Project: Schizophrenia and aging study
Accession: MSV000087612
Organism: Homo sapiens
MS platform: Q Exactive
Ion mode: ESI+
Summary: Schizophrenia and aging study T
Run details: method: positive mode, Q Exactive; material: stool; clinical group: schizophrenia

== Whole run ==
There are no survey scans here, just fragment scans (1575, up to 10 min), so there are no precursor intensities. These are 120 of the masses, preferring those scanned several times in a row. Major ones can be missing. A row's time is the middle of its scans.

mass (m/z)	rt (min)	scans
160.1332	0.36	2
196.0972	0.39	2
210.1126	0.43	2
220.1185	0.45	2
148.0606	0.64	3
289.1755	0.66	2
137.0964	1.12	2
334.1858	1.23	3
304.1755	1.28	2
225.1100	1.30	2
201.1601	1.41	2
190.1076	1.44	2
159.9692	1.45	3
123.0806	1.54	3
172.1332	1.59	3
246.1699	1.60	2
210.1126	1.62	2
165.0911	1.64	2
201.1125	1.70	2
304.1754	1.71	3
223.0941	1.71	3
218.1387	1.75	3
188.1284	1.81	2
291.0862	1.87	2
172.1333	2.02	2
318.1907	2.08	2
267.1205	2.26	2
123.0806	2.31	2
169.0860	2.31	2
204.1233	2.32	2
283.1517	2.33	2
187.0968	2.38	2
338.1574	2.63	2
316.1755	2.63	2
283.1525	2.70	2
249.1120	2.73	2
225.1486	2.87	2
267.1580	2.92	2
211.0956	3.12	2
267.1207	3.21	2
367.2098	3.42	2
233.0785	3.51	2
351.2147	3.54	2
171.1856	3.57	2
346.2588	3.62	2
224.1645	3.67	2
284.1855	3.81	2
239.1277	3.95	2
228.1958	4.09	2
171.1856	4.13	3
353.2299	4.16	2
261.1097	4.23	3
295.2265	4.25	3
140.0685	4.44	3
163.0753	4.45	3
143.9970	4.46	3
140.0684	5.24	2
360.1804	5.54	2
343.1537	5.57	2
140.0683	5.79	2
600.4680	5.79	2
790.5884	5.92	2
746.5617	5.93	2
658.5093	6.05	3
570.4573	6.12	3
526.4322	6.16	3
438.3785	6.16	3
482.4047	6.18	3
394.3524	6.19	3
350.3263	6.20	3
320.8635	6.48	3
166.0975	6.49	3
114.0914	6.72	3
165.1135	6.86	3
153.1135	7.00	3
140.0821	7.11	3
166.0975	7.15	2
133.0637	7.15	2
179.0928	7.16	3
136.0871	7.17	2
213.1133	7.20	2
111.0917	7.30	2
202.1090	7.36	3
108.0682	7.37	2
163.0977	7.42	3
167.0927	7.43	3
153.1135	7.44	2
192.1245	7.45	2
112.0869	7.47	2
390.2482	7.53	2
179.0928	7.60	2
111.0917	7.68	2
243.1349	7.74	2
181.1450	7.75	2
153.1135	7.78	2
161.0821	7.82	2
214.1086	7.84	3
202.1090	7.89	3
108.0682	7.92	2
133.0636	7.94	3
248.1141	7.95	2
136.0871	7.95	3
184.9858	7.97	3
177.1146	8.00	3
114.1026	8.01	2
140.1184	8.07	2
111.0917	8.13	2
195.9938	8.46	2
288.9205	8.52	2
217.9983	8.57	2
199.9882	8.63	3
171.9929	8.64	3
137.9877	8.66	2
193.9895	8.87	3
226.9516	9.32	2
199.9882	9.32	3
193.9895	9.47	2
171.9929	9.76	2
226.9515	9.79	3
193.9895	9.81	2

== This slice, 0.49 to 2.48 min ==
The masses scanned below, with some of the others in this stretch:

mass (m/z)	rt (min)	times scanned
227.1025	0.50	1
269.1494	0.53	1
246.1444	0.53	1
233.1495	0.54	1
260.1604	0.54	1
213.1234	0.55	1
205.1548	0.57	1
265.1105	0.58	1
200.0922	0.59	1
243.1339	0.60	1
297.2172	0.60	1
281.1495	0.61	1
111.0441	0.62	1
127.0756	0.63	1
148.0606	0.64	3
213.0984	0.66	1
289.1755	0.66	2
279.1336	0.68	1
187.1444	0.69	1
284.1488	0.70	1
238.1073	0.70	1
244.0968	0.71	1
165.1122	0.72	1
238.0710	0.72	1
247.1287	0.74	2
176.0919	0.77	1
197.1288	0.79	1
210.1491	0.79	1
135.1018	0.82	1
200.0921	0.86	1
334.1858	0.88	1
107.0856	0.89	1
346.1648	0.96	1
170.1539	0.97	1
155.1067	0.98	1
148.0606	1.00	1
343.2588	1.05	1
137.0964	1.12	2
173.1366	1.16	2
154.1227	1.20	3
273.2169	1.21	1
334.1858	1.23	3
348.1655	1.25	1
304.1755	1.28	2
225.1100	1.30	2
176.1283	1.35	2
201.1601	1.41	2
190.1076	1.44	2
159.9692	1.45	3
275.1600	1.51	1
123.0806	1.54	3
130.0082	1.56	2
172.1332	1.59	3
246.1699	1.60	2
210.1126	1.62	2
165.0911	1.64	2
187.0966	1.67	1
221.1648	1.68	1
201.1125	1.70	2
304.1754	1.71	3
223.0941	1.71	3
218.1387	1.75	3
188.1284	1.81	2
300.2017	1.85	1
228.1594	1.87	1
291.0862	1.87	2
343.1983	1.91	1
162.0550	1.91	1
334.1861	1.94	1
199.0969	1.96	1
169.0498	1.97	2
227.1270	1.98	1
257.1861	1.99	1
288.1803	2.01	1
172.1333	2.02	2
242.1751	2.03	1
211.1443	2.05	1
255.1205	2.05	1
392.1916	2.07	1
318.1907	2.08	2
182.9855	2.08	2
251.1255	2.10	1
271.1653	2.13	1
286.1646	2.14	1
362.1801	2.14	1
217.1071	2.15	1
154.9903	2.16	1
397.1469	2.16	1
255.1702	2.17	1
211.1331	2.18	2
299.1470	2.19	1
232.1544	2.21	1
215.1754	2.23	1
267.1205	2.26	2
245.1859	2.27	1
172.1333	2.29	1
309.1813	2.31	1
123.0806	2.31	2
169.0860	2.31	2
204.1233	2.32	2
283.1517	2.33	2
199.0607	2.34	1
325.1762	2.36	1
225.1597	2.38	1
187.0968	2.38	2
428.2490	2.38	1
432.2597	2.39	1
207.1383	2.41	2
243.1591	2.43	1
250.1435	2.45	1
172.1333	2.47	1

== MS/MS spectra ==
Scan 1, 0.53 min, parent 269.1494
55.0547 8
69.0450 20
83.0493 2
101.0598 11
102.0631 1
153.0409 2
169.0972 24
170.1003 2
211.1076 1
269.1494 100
Ion formula probably C13H21N2O4+. Estimated probability 0.69.
Ranked candidates for C13H21N2O4 [M]+:
  O=C(O)CCCCn1cc[n+](CCCCC(=O)O)c1 (in silico), p=0.17
  none of these, p=0.83
Peaks:
  269.1494 C13H21N2O4+ (precursor)
  169.0972 C8H13N2O2+
  101.0598 C5H9O2+
  83.0493 C5H7O+
  69.0450 C3H5N2+
  55.0547 C4H7+

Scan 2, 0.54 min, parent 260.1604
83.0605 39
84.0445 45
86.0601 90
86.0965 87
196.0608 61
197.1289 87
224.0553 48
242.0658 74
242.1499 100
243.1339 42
Composition C11H22N3O4+; not identified further. Estimated probability 0.99.
Ranked candidates for C11H21N3O4 [M+H]+:
  CC(C)CC(NC(=O)CCC(N)C(N)=O)C(=O)O (in silico), p=0.05
  Leucyl-Gamma-glutamate, CC(C)CC(N)C(=O)NC(=O)CCC(N)C(=O)O, p=0.05
  none of these, p=0.90
Peaks:
  243.1339 C11H19N2O4+ (loss of NH3)
  242.1499 C11H20N3O3+ (loss of H2O)
  197.1289 C10H17N2O2+ (loss of CH5NO2)
  86.0965 C5H12N+
  86.0601 C4H8NO+
  84.0445 C4H6NO+
  83.0605 C4H7N2+

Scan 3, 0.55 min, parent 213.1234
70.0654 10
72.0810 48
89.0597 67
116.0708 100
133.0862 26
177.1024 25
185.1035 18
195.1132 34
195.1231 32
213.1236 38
C10H17N2O3+; most likely C10H16N2O3 as [M+H]+. No structure assigned. Estimated probability 0.90.
Ranked candidates for C10H16N2O3 [M+H]+:
  OCCc1cnc(CCO)c(CCO)n1 (in silico), p=0.16
  none of these, p=0.84
Peaks:
  213.1236 C10H17N2O3+ (precursor)
  195.1132 C10H15N2O2+ (loss of H2O)
  177.1024 C10H13N2O+ (loss of 2 H2O)
  133.0862 C6H13O3+ (loss of C4H4N2)
  116.0708 C5H10NO2+ (loss of C5H7NO)
  89.0597 C4H9O2+
  72.0810 C4H10N+
  70.0654 C4H8N+

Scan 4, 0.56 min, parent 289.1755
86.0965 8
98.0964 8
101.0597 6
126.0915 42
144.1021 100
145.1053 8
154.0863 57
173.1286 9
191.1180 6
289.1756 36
C13H25N2O5+; most likely C13H24N2O5 as [M+H]+. No structure assigned. Estimated probability 0.96. Class: Carboxylic acids and derivatives.
Peaks:
  289.1756 C13H25N2O5+ (precursor)
  191.1180 C11H15N2O+
  173.1286 C8H17N2O2+
  154.0863 C8H12NO2+
  144.1021 C7H14NO2+
  126.0915 C7H12NO+
  101.0597 C5H9O2+
  98.0964 C6H12N+
  86.0965 C5H12N+

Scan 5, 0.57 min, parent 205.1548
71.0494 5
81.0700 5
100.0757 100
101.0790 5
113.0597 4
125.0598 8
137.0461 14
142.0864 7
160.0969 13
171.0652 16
Composition C9H21N2O3+; not identified further. Estimated probability 0.98.
Peaks:
  160.0969 C7H14NO3+ (loss of C2H7N)
  142.0864 C7H12NO2+
  100.0757 C5H10NO+
  81.0700 C6H9+
  71.0494 C4H7O+

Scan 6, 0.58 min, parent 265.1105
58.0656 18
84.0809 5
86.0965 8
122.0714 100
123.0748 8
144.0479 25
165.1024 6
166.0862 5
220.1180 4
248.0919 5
Ion formula probably C12H17N4OS+. A better scan would help confirm this. Estimated probability 0.67.
Peaks:
  165.1024 C9H13N2O+
  144.0479 C6H10NOS+
  122.0714 C6H8N3+
  86.0965 C5H12N+
  84.0809 C5H10N+
  58.0656 C3H8N+

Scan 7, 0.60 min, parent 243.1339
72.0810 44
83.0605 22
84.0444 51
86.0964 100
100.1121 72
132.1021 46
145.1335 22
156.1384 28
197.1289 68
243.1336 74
Composition C11H19N2O4+; not identified further. Estimated probability 1.00.
Peaks:
  243.1336 C11H19N2O4+ (precursor)
  197.1289 C10H17N2O2+ (loss of CH2O2)
  156.1384 C9H18NO+ (loss of C2HNO3)
  145.1335 C7H17N2O+ (loss of C4H2O3)
  132.1021 C6H14NO2+
  100.1121 C6H14N+
  86.0964 C5H12N+
  84.0444 C4H6NO+
  83.0605 C4H7N2+
  72.0810 C4H10N+

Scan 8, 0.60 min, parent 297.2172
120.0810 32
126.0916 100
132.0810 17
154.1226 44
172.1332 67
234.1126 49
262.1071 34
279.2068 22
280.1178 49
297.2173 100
C16H29N2O3+; most likely C16H28N2O3 as [M+H]+. No structure assigned. Estimated probability 0.91. Class: Carboxylic acids and derivatives.
Peaks:
  297.2173 C16H29N2O3+ (precursor)
  279.2068 C16H27N2O2+ (loss of H2O)
  172.1332 C9H18NO2+
  154.1226 C9H16NO+
  132.0810 C9H10N+
  126.0916 C7H12NO+
  120.0810 C8H10N+

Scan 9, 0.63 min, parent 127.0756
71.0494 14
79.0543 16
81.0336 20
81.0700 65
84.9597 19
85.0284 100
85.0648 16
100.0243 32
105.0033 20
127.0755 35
Composition C7H11O2+; not identified further. Estimated probability 1.00.
Peaks:
  127.0755 C7H11O2+ (precursor)
  85.0648 C5H9O+ (loss of C2H2O)
  85.0284 C4H5O2+ (loss of C3H6)
  81.0700 C6H9+ (loss of CH2O2)
  81.0336 C5H5O+ (loss of C2H6O)
  79.0543 C6H7+ (loss of CH4O2)
  71.0494 C4H7O+ (loss of C3H4O)

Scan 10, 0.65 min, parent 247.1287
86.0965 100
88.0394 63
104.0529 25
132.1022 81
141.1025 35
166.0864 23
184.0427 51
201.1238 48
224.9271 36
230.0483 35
C10H18N2O5, [M+H]+: aspartylleucine or an isomer (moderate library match). CC(C)CC(NC(=O)C(N)CC(=O)O)C(=O)O. Class: Carboxylic acids and derivatives.
Peaks:
  201.1238 C9H17N2O3+ (loss of CH2O2)
  166.0864 C9H12NO2+
  141.1025 C7H13N2O+
  132.1022 C6H14NO2+
  88.0394 C3H6NO2+
  86.0965 C5H12N+

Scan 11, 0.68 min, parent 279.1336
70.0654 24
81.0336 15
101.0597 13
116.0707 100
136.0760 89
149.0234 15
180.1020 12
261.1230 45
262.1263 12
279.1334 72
C14H19N2O4+; most likely C14H18N2O4 as [M+H]+. No structure assigned. Estimated probability 0.97. Class: Carboxylic acids and derivatives.
Peaks:
  279.1334 C14H19N2O4+ (precursor)
  261.1230 C14H17N2O3+ (loss of H2O)
  180.1020 C10H14NO2+ (loss of C4H5NO2)
  149.0234 C8H5O3+
  136.0760 C8H10NO+
  116.0707 C5H10NO2+
  101.0597 C5H9O2+
  81.0336 C5H5O+
  70.0654 C4H8N+

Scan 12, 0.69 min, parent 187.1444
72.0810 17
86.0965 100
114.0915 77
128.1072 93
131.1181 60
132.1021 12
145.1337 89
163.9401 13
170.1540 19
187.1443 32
Tentative: N-(5-acetamidopentyl)acetamide (C9H18N2O2, [M+H]+), CC(=O)NCCCCCNC(C)=O, or a close isomer. (Carboxylic acids and derivatives).
Peaks:
  187.1443 C9H19N2O2+ (precursor)
  145.1337 C7H17N2O+ (loss of C2H2O)
  131.1181 C6H15N2O+ (loss of C3H4O)
  128.1072 C7H14NO+ (loss of C2H5NO)
  114.0915 C6H12NO+ (loss of C3H7NO)
  86.0965 C5H12N+
  72.0810 C4H10N+

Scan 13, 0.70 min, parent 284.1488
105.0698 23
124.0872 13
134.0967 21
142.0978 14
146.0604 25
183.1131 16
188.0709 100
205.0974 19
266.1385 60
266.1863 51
Ion formula probably C14H22NO5+. Estimated probability 0.60.
Peaks:
  266.1385 C14H20NO4+ (loss of H2O)
  188.0709 C11H10NO2+
  146.0604 C9H8NO+
  134.0967 C9H12N+
  105.0698 C8H9+

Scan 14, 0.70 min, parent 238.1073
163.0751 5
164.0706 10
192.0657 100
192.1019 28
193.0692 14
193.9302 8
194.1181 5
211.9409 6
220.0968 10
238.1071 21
C12H16NO4+; most likely C12H15NO4 as [M+H]+. No structure assigned. Estimated probability 0.93.
Peaks:
  238.1071 C12H16NO4+ (precursor)
  220.0968 C12H14NO3+ (loss of H2O)
  194.1181 C11H16NO2+ (loss of CO2)
  192.1019 C11H14NO2+ (loss of CH2O2)
  192.0657 C10H10NO3+ (loss of C2H6O)
  164.0706 C9H10NO2+ (loss of C3H6O2)
  163.0751 C10H11O2+ (loss of C2H5NO2)

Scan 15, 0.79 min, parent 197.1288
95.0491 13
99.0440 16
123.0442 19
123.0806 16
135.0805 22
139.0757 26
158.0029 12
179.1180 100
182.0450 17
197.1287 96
Ion formula probably C10H17N2O2+. Estimated probability 0.86.
Peaks:
  197.1287 C10H17N2O2+ (precursor)
  179.1180 C10H15N2O+ (loss of H2O)
  139.0757 C8H11O2+ (loss of C2H6N2)
  135.0805 C9H11O+ (loss of CH6N2O)
  123.0806 C8H11O+ (loss of C2H6N2O)
  123.0442 C7H7O2+ (loss of C3H10N2)
  99.0440 C5H7O2+ (loss of C5H10N2)
  95.0491 C6H7O+

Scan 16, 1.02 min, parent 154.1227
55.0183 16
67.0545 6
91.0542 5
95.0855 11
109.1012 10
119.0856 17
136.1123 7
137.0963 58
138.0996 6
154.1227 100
Composition C9H16NO+; not identified further. Estimated probability 1.00.
Peaks:
  154.1227 C9H16NO+ (precursor)
  137.0963 C9H13O+ (loss of NH3)
  136.1123 C9H14N+ (loss of H2O)
  119.0856 C9H11+ (loss of H2O + NH3)
  109.1012 C8H13+ (loss of CH3NO)
  95.0855 C7H11+ (loss of C2H5NO)
  91.0542 C7H7+
  67.0545 C5H7+ (loss of C4H9NO)
  55.0183 C3H3O+ (loss of C6H13N)

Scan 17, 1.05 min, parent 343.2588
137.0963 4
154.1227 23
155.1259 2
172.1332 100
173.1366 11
Composition C18H35N2O4+; not identified further. Estimated probability 1.00. Class: Carboxylic acids and derivatives.
Peaks:
  172.1332 C9H18NO2+
  154.1227 C9H16NO+

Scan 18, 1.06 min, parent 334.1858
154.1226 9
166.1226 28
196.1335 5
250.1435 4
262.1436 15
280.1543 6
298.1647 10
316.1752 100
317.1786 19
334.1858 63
C15H28NO7+; most likely C15H27NO7 as [M+H]+. No structure assigned. Estimated probability 0.92.
Peaks:
  334.1858 C15H28NO7+ (precursor)
  316.1752 C15H26NO6+ (loss of H2O)
  298.1647 C15H24NO5+ (loss of 2 H2O)
  280.1543 C15H22NO4+ (loss of 3 H2O)
  262.1436 C15H20NO3+
  196.1335 C11H18NO2+
  166.1226 C10H16NO+
  154.1226 C9H16NO+

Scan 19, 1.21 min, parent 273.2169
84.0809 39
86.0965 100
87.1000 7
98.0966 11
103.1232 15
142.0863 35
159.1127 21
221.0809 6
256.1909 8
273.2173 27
C14H29N2O3+; most likely C14H28N2O3 as [M+H]+. No structure assigned. Estimated probability 0.88.
Peaks:
  273.2173 C14H29N2O3+ (precursor)
  256.1909 C14H26NO3+ (loss of NH3)
  159.1127 C7H15N2O2+
  142.0863 C7H12NO2+
  103.1232 C5H15N2+
  98.0966 C6H12N+
  86.0965 C5H12N+
  84.0809 C5H10N+

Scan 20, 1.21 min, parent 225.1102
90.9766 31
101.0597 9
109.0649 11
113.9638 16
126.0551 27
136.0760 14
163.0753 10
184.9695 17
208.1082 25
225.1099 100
Fragments with one fitting formula: 101.0597 C5H9O2+.

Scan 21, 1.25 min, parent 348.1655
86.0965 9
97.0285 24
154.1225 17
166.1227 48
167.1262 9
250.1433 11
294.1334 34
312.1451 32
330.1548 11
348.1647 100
Composition C15H26NO8+; not identified further. Estimated probability 0.99.
Peaks:
  348.1647 C15H26NO8+ (precursor)
  330.1548 C15H24NO7+ (loss of H2O)
  312.1451 C15H22NO6+ (loss of 2 H2O)
  294.1334 C15H20NO5+ (loss of 3 H2O)
  250.1433 C14H20NO3+
  166.1227 C10H16NO+
  154.1225 C9H16NO+
  97.0285 C5H5O2+
  86.0965 C5H12N+

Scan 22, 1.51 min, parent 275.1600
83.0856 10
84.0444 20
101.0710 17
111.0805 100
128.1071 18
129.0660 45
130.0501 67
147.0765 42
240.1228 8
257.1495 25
C12H23N2O5+; most likely C12H22N2O5 as [M+H]+. No structure assigned. Estimated probability 0.99. Class: Carboxylic acids and derivatives.
Peaks:
  257.1495 C12H21N2O4+ (loss of H2O)
  240.1228 C12H18NO4+ (loss of H2O + NH3)
  147.0765 C5H11N2O3+
  130.0501 C5H8NO3+
  129.0660 C5H9N2O2+
  128.1071 C7H14NO+
  111.0805 C7H11O+
  101.0710 C4H9N2O+
  84.0444 C4H6NO+
  83.0856 C6H11+

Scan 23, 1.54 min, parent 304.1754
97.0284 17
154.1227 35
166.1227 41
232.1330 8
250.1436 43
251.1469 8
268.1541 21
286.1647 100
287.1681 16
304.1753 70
C14H26NO6+; most likely C14H25NO6 as [M+H]+. No structure assigned. Estimated probability 1.00.
Ranked candidates for C14H25NO6 [M+H]+:
  O=C(O)CC1(CNCC2(O)OCC(O)C2O)CCCCC1 (in silico), p=0.14
  CC(C)CC1CC(=O)N(CC2(O)OCC(O)C(O)C2O)C1, p=0.03
  none of these, p=0.83
Peaks:
  304.1753 C14H26NO6+ (precursor)
  286.1647 C14H24NO5+ (loss of H2O)
  268.1541 C14H22NO4+ (loss of 2 H2O)
  250.1436 C14H20NO3+ (loss of 3 H2O)
  232.1330 C14H18NO2+
  166.1227 C10H16NO+
  154.1227 C9H16NO+
  97.0284 C5H5O2+

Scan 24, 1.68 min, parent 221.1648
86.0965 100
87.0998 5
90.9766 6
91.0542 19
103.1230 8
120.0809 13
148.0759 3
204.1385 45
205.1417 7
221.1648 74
C13H21N2O+; most likely C13H20N2O as [M+H]+. No structure assigned. Estimated probability 0.99.
Ranked candidates for C13H20N2O [M+H]+:
  N-(5-aminopentyl)-2-phenylacetamide, NCCCCCNC(=O)Cc1ccccc1 (in silico), p=0.23
  none of these, p=0.77
Peaks:
  221.1648 C13H21N2O+ (precursor)
  204.1385 C13H18NO+ (loss of NH3)
  120.0809 C8H10N+
  103.1230 C5H15N2+
  91.0542 C7H7+
  86.0965 C5H12N+

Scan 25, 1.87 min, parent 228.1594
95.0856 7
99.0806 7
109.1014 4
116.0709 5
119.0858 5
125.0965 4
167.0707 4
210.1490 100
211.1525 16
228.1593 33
C12H22NO3+; most likely C12H21NO3 as [M+H]+. No structure assigned. Estimated probability 0.82.
Peaks:
  228.1593 C12H22NO3+ (precursor)
  210.1490 C12H20NO2+ (loss of H2O)
  125.0965 C8H13O+
  119.0858 C9H11+
  116.0709 C5H10NO2+
  109.1014 C8H13+
  99.0806 C6H11O+
  95.0856 C7H11+

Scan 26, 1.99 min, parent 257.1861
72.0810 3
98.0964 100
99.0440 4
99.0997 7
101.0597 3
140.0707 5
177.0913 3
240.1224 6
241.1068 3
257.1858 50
C13H25N2O3+; most likely C13H24N2O3 as [M+H]+. No structure assigned. Estimated probability 0.95. Class: Carboxylic acids and derivatives.
Peaks:
  257.1858 C13H25N2O3+ (precursor)
  140.0707 C7H10NO2+
  99.0440 C5H7O2+
  98.0964 C6H12N+

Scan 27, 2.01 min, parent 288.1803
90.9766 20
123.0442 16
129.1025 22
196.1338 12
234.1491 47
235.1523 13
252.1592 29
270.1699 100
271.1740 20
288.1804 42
C14H26NO5+; most likely C14H25NO5 as [M+H]+. No structure assigned. Estimated probability 0.90.
Peaks:
  288.1804 C14H26NO5+ (precursor)
  270.1699 C14H24NO4+ (loss of H2O)
  252.1592 C14H22NO3+ (loss of 2 H2O)
  234.1491 C14H20NO2+ (loss of 3 H2O)
  196.1338 C11H18NO2+ (loss of C3H8O3)
  123.0442 C7H7O2+

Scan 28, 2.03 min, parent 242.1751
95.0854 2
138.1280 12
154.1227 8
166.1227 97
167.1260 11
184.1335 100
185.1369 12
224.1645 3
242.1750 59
C13H24NO3+; most likely C13H23NO3 as [M+H]+. No structure assigned. Estimated probability 0.97.
Peaks:
  242.1750 C13H24NO3+ (precursor)
  184.1335 C10H18NO2+ (loss of C3H6O)
  166.1227 C10H16NO+ (loss of C3H8O2)
  154.1227 C9H16NO+ (loss of C4H8O2)
  138.1280 C9H16N+

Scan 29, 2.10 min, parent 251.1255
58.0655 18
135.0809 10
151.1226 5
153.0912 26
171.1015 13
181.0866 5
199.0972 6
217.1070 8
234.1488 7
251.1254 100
Fragments with one fitting formula: 171.1015 C9H15O3+, 153.0912 C9H13O2+, 58.0655 C3H8N+.

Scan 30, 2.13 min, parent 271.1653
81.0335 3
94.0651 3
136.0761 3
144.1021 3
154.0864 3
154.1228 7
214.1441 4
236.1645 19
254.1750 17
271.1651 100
Ion formula probably C13H23N2O4+. A better scan would help confirm this. Estimated probability 0.77.
Peaks:
  271.1651 C13H23N2O4+ (precursor)
  214.1441 C11H20NO3+ (loss of C2H3NO)
  154.1228 C9H16NO+
  154.0864 C8H12NO2+
  144.1021 C7H14NO2+
  136.0761 C8H10NO+
  94.0651 C6H8N+
  81.0335 C5H5O+

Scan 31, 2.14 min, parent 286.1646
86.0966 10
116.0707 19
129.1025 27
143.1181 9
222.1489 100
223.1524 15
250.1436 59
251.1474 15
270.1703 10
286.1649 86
Ion formula probably C14H24NO5+. A better scan would help confirm this. Estimated probability 0.82.
Peaks:
  286.1649 C14H24NO5+ (precursor)
  250.1436 C14H20NO3+ (loss of 2 H2O)
  222.1489 C13H20NO2+ (loss of CH2O2 + H2O)
  116.0707 C5H10NO2+
  86.0966 C5H12N+

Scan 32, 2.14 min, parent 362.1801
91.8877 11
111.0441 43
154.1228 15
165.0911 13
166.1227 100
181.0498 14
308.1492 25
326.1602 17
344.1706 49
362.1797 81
Ion formula probably C16H28NO8+. Estimated probability 0.77.
Peaks:
  362.1797 C16H28NO8+ (precursor)
  344.1706 C16H26NO7+ (loss of H2O)
  326.1602 C16H24NO6+ (loss of 2 H2O)
  308.1492 C16H22NO5+ (loss of 3 H2O)
  181.0498 C9H9O4+
  166.1227 C10H16NO+
  165.0911 C10H13O2+
  154.1228 C9H16NO+
  111.0441 C6H7O2+

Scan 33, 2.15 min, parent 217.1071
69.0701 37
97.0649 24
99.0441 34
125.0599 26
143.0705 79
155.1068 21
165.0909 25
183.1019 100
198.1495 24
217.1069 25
C10H17O5+; most likely C10H16O5 as [M+H]+. No structure assigned. Estimated probability 0.80.
Peaks:
  217.1069 C10H17O5+ (precursor)
  155.1068 C9H15O2+ (loss of CH2O3)
  143.0705 C7H11O3+ (loss of C3H6O2)
  125.0599 C7H9O2+ (loss of C3H8O3)
  99.0441 C5H7O2+
  97.0649 C6H9O+
  69.0701 C5H9+

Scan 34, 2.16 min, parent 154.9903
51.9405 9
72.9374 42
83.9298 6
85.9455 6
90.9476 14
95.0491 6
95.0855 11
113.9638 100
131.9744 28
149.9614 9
Probably not a sample metabolite as such: iron adduct ion, FeC4H7N2O+. Estimated probability 0.96.

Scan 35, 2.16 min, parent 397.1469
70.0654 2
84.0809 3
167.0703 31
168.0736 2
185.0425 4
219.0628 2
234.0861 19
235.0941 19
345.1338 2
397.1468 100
Mass differences fit C6H10O5 to 235.0941. Fragments with one fitting formula: 84.0809 C5H10N+, 70.0654 C4H8N+.

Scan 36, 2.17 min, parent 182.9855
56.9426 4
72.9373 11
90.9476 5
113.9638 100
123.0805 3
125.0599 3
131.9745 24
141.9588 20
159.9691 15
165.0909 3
Reads as inorganic or metal-containing ion. Estimated probability 0.80.

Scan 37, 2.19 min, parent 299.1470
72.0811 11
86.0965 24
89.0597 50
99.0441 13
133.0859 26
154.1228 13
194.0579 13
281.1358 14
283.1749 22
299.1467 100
Mass differences fit H2O to 281.1358. Fragments with one fitting formula: 154.1228 C9H16NO+, 133.0859 C6H13O3+, 99.0441 C5H7O2+, 89.0597 C4H9O2+, 86.0965 C5H12N+, 72.0811 C4H10N+. Possible markers: 133.0859 (polyethylene glycol unit), 89.0597 (polyethylene glycol unit), 86.0965 (leucine or isoleucine immonium).

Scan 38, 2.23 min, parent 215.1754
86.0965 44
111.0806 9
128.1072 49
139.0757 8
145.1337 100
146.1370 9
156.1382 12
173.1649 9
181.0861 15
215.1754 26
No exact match. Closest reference: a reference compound, CCC(=O)NCCCCCNC(C)=O ([M+H]+ 201.1598), shifted by +14.0157 (+CH2). (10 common, 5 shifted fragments) Formula C11H22N2O2, [M+H]+. Suggests one more CH2 (methylated form or homolog). The scaffold is a hypothesis.
Peaks:
  215.1754 C11H23N2O2+ (precursor)
  173.1649 C9H21N2O+ (loss of C2H2O)
  156.1382 C9H18NO+ (loss of C2H5NO)
  145.1337 C7H17N2O+ (loss of C4H6O)
  128.1072 C7H14NO+ (loss of C4H9NO)
  86.0965 C5H12N+

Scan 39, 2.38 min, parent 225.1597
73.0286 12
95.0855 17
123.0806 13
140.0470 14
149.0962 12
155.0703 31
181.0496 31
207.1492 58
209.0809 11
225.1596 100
C12H21N2O2+; most likely C12H20N2O2 as [M+H]+. No structure assigned. Estimated probability 0.95.
Peaks:
  225.1596 C12H21N2O2+ (precursor)
  207.1492 C12H19N2O+ (loss of H2O)
  149.0962 C10H13O+ (loss of C2H8N2O)
  123.0806 C8H11O+
  95.0855 C7H11+
  73.0286 C3H5O2+

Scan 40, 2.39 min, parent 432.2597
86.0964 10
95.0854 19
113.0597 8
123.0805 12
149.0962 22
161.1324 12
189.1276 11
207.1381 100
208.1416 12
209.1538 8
C21H38NO8+; most likely C21H34O8 as [M+NH4]+. No structure assigned. Estimated probability 0.91.
Peaks:
  209.1538 C13H21O2+
  207.1381 C13H19O2+
  189.1276 C13H17O+
  161.1324 C12H17+
  149.0962 C10H13O+
  123.0805 C8H11O+
  113.0597 C6H9O2+
  95.0854 C7H11+

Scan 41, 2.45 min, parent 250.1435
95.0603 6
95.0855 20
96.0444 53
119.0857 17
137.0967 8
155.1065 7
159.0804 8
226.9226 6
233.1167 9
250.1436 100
Composition C14H20NO3+; not identified further. Estimated probability 0.97.
Peaks:
  250.1436 C14H20NO3+ (precursor)
  233.1167 C14H17O3+ (loss of NH3)
  159.0804 C11H11O+ (loss of C3H9NO2)
  155.1065 C9H15O2+ (loss of C5H5NO)
  137.0967 C9H13O+
  119.0857 C9H11+
  96.0444 C5H6NO+
  95.0855 C7H11+

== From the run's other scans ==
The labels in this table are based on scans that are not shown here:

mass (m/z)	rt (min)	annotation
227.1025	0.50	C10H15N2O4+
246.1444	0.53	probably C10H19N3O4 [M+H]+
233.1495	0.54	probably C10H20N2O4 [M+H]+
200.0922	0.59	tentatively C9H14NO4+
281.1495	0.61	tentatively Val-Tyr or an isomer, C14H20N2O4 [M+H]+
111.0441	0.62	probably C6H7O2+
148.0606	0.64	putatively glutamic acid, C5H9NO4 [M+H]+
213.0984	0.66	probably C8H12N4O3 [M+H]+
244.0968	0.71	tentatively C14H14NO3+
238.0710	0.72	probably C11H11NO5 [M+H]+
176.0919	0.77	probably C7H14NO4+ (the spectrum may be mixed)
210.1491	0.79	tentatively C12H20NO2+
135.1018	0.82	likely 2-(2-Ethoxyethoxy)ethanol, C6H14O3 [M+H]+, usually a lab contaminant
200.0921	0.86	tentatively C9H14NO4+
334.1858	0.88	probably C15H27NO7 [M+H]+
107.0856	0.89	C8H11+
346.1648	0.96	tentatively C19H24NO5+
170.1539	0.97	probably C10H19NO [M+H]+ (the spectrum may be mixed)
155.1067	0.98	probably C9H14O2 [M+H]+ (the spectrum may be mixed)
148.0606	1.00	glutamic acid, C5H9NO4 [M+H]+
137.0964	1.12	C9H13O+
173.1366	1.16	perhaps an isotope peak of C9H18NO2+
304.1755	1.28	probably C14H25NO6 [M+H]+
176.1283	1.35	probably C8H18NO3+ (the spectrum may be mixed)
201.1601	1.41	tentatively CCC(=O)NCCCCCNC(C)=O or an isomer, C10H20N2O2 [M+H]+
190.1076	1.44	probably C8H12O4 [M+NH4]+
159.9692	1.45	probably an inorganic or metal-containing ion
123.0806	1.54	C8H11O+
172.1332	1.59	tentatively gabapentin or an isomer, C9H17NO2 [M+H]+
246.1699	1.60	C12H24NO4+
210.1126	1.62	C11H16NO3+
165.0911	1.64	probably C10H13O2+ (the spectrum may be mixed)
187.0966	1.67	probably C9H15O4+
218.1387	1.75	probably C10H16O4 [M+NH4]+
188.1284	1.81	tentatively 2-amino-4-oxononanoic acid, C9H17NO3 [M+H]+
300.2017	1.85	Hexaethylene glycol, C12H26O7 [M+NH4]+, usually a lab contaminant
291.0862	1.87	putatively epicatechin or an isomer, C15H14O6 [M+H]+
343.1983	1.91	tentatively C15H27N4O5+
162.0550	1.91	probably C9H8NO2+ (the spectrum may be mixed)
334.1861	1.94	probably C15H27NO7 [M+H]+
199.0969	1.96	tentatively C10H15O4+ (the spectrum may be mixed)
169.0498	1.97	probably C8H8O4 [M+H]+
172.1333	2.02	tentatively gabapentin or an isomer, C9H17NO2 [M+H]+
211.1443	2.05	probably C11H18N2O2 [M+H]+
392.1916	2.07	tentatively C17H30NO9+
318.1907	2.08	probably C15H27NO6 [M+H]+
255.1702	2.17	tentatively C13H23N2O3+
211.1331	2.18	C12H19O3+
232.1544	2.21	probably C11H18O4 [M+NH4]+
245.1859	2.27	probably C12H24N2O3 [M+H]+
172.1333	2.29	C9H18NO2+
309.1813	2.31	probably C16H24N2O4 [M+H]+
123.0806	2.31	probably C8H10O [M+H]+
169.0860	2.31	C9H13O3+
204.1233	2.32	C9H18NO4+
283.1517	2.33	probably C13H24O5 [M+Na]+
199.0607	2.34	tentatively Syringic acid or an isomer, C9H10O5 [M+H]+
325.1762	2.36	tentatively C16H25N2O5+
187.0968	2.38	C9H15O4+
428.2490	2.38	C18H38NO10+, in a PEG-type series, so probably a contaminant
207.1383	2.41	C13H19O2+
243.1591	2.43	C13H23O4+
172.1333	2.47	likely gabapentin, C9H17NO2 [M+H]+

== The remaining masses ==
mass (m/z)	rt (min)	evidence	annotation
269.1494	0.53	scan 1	tentatively C13H21N2O4+
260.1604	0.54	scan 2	C11H22N3O4+
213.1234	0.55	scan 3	probably C10H16N2O3 [M+H]+
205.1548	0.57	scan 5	C9H21N2O3+
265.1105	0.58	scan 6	tentatively C12H17N4OS+
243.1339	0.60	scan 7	C11H19N2O4+
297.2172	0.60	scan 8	probably C16H28N2O3 [M+H]+
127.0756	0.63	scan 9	C7H11O2+
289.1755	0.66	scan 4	probably C13H24N2O5 [M+H]+
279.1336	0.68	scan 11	probably C14H18N2O4 [M+H]+
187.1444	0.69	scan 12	tentatively N-(5-acetamidopentyl)acetamide or an isomer, C9H18N2O2 [M+H]+
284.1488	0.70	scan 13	tentatively C14H22NO5+
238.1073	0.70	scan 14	probably C12H15NO4 [M+H]+
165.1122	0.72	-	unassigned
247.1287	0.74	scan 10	tentatively aspartylleucine or an isomer, C10H18N2O5 [M+H]+
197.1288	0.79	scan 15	tentatively C10H17N2O2+
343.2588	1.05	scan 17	C18H35N2O4+
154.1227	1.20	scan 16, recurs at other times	C9H16NO+ (perhaps background, or a peak's tail)
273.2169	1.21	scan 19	probably C14H28N2O3 [M+H]+
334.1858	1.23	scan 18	probably C15H27NO7 [M+H]+
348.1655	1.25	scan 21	C15H26NO8+
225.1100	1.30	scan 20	unassigned
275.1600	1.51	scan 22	probably C12H22N2O5 [M+H]+
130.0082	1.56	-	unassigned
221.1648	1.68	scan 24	probably C13H20N2O [M+H]+
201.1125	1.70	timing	probably [M+H]+ of the molecule that gives 218.1387 (C10H16O4)
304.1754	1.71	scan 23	probably C14H25NO6 [M+H]+
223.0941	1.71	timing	probably [M+Na]+ of the molecule that gives 218.1387 (C10H16O4)
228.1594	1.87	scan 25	probably C12H21NO3 [M+H]+
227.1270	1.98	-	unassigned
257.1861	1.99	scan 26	probably C13H24N2O3 [M+H]+
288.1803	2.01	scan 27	probably C14H25NO5 [M+H]+
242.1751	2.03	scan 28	probably C13H23NO3 [M+H]+
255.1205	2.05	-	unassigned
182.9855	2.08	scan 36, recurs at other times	probably an inorganic or metal-containing ion (perhaps background, or a peak's tail)
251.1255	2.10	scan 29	unassigned
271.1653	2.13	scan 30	tentatively C13H23N2O4+
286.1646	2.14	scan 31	tentatively C14H24NO5+
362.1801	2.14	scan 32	tentatively C16H28NO8+
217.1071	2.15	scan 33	probably C10H16O5 [M+H]+
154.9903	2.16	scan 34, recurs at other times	probably an iron adduct ion (perhaps background, or a peak's tail)
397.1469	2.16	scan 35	unassigned
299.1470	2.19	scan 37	unassigned
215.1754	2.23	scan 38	probably C11H22N2O2 [M+H]+
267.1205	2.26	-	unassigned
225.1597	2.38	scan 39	probably C12H20N2O2 [M+H]+
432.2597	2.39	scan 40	probably C21H34O8 [M+NH4]+
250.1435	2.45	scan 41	C14H20NO3+

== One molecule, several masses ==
- At 1.75 min, 3 masses probably come from one molecule, C10H16O4: 218.1387 [M+NH4]+, 201.1125 [M+H]+ and 223.0941 [M+Na]+.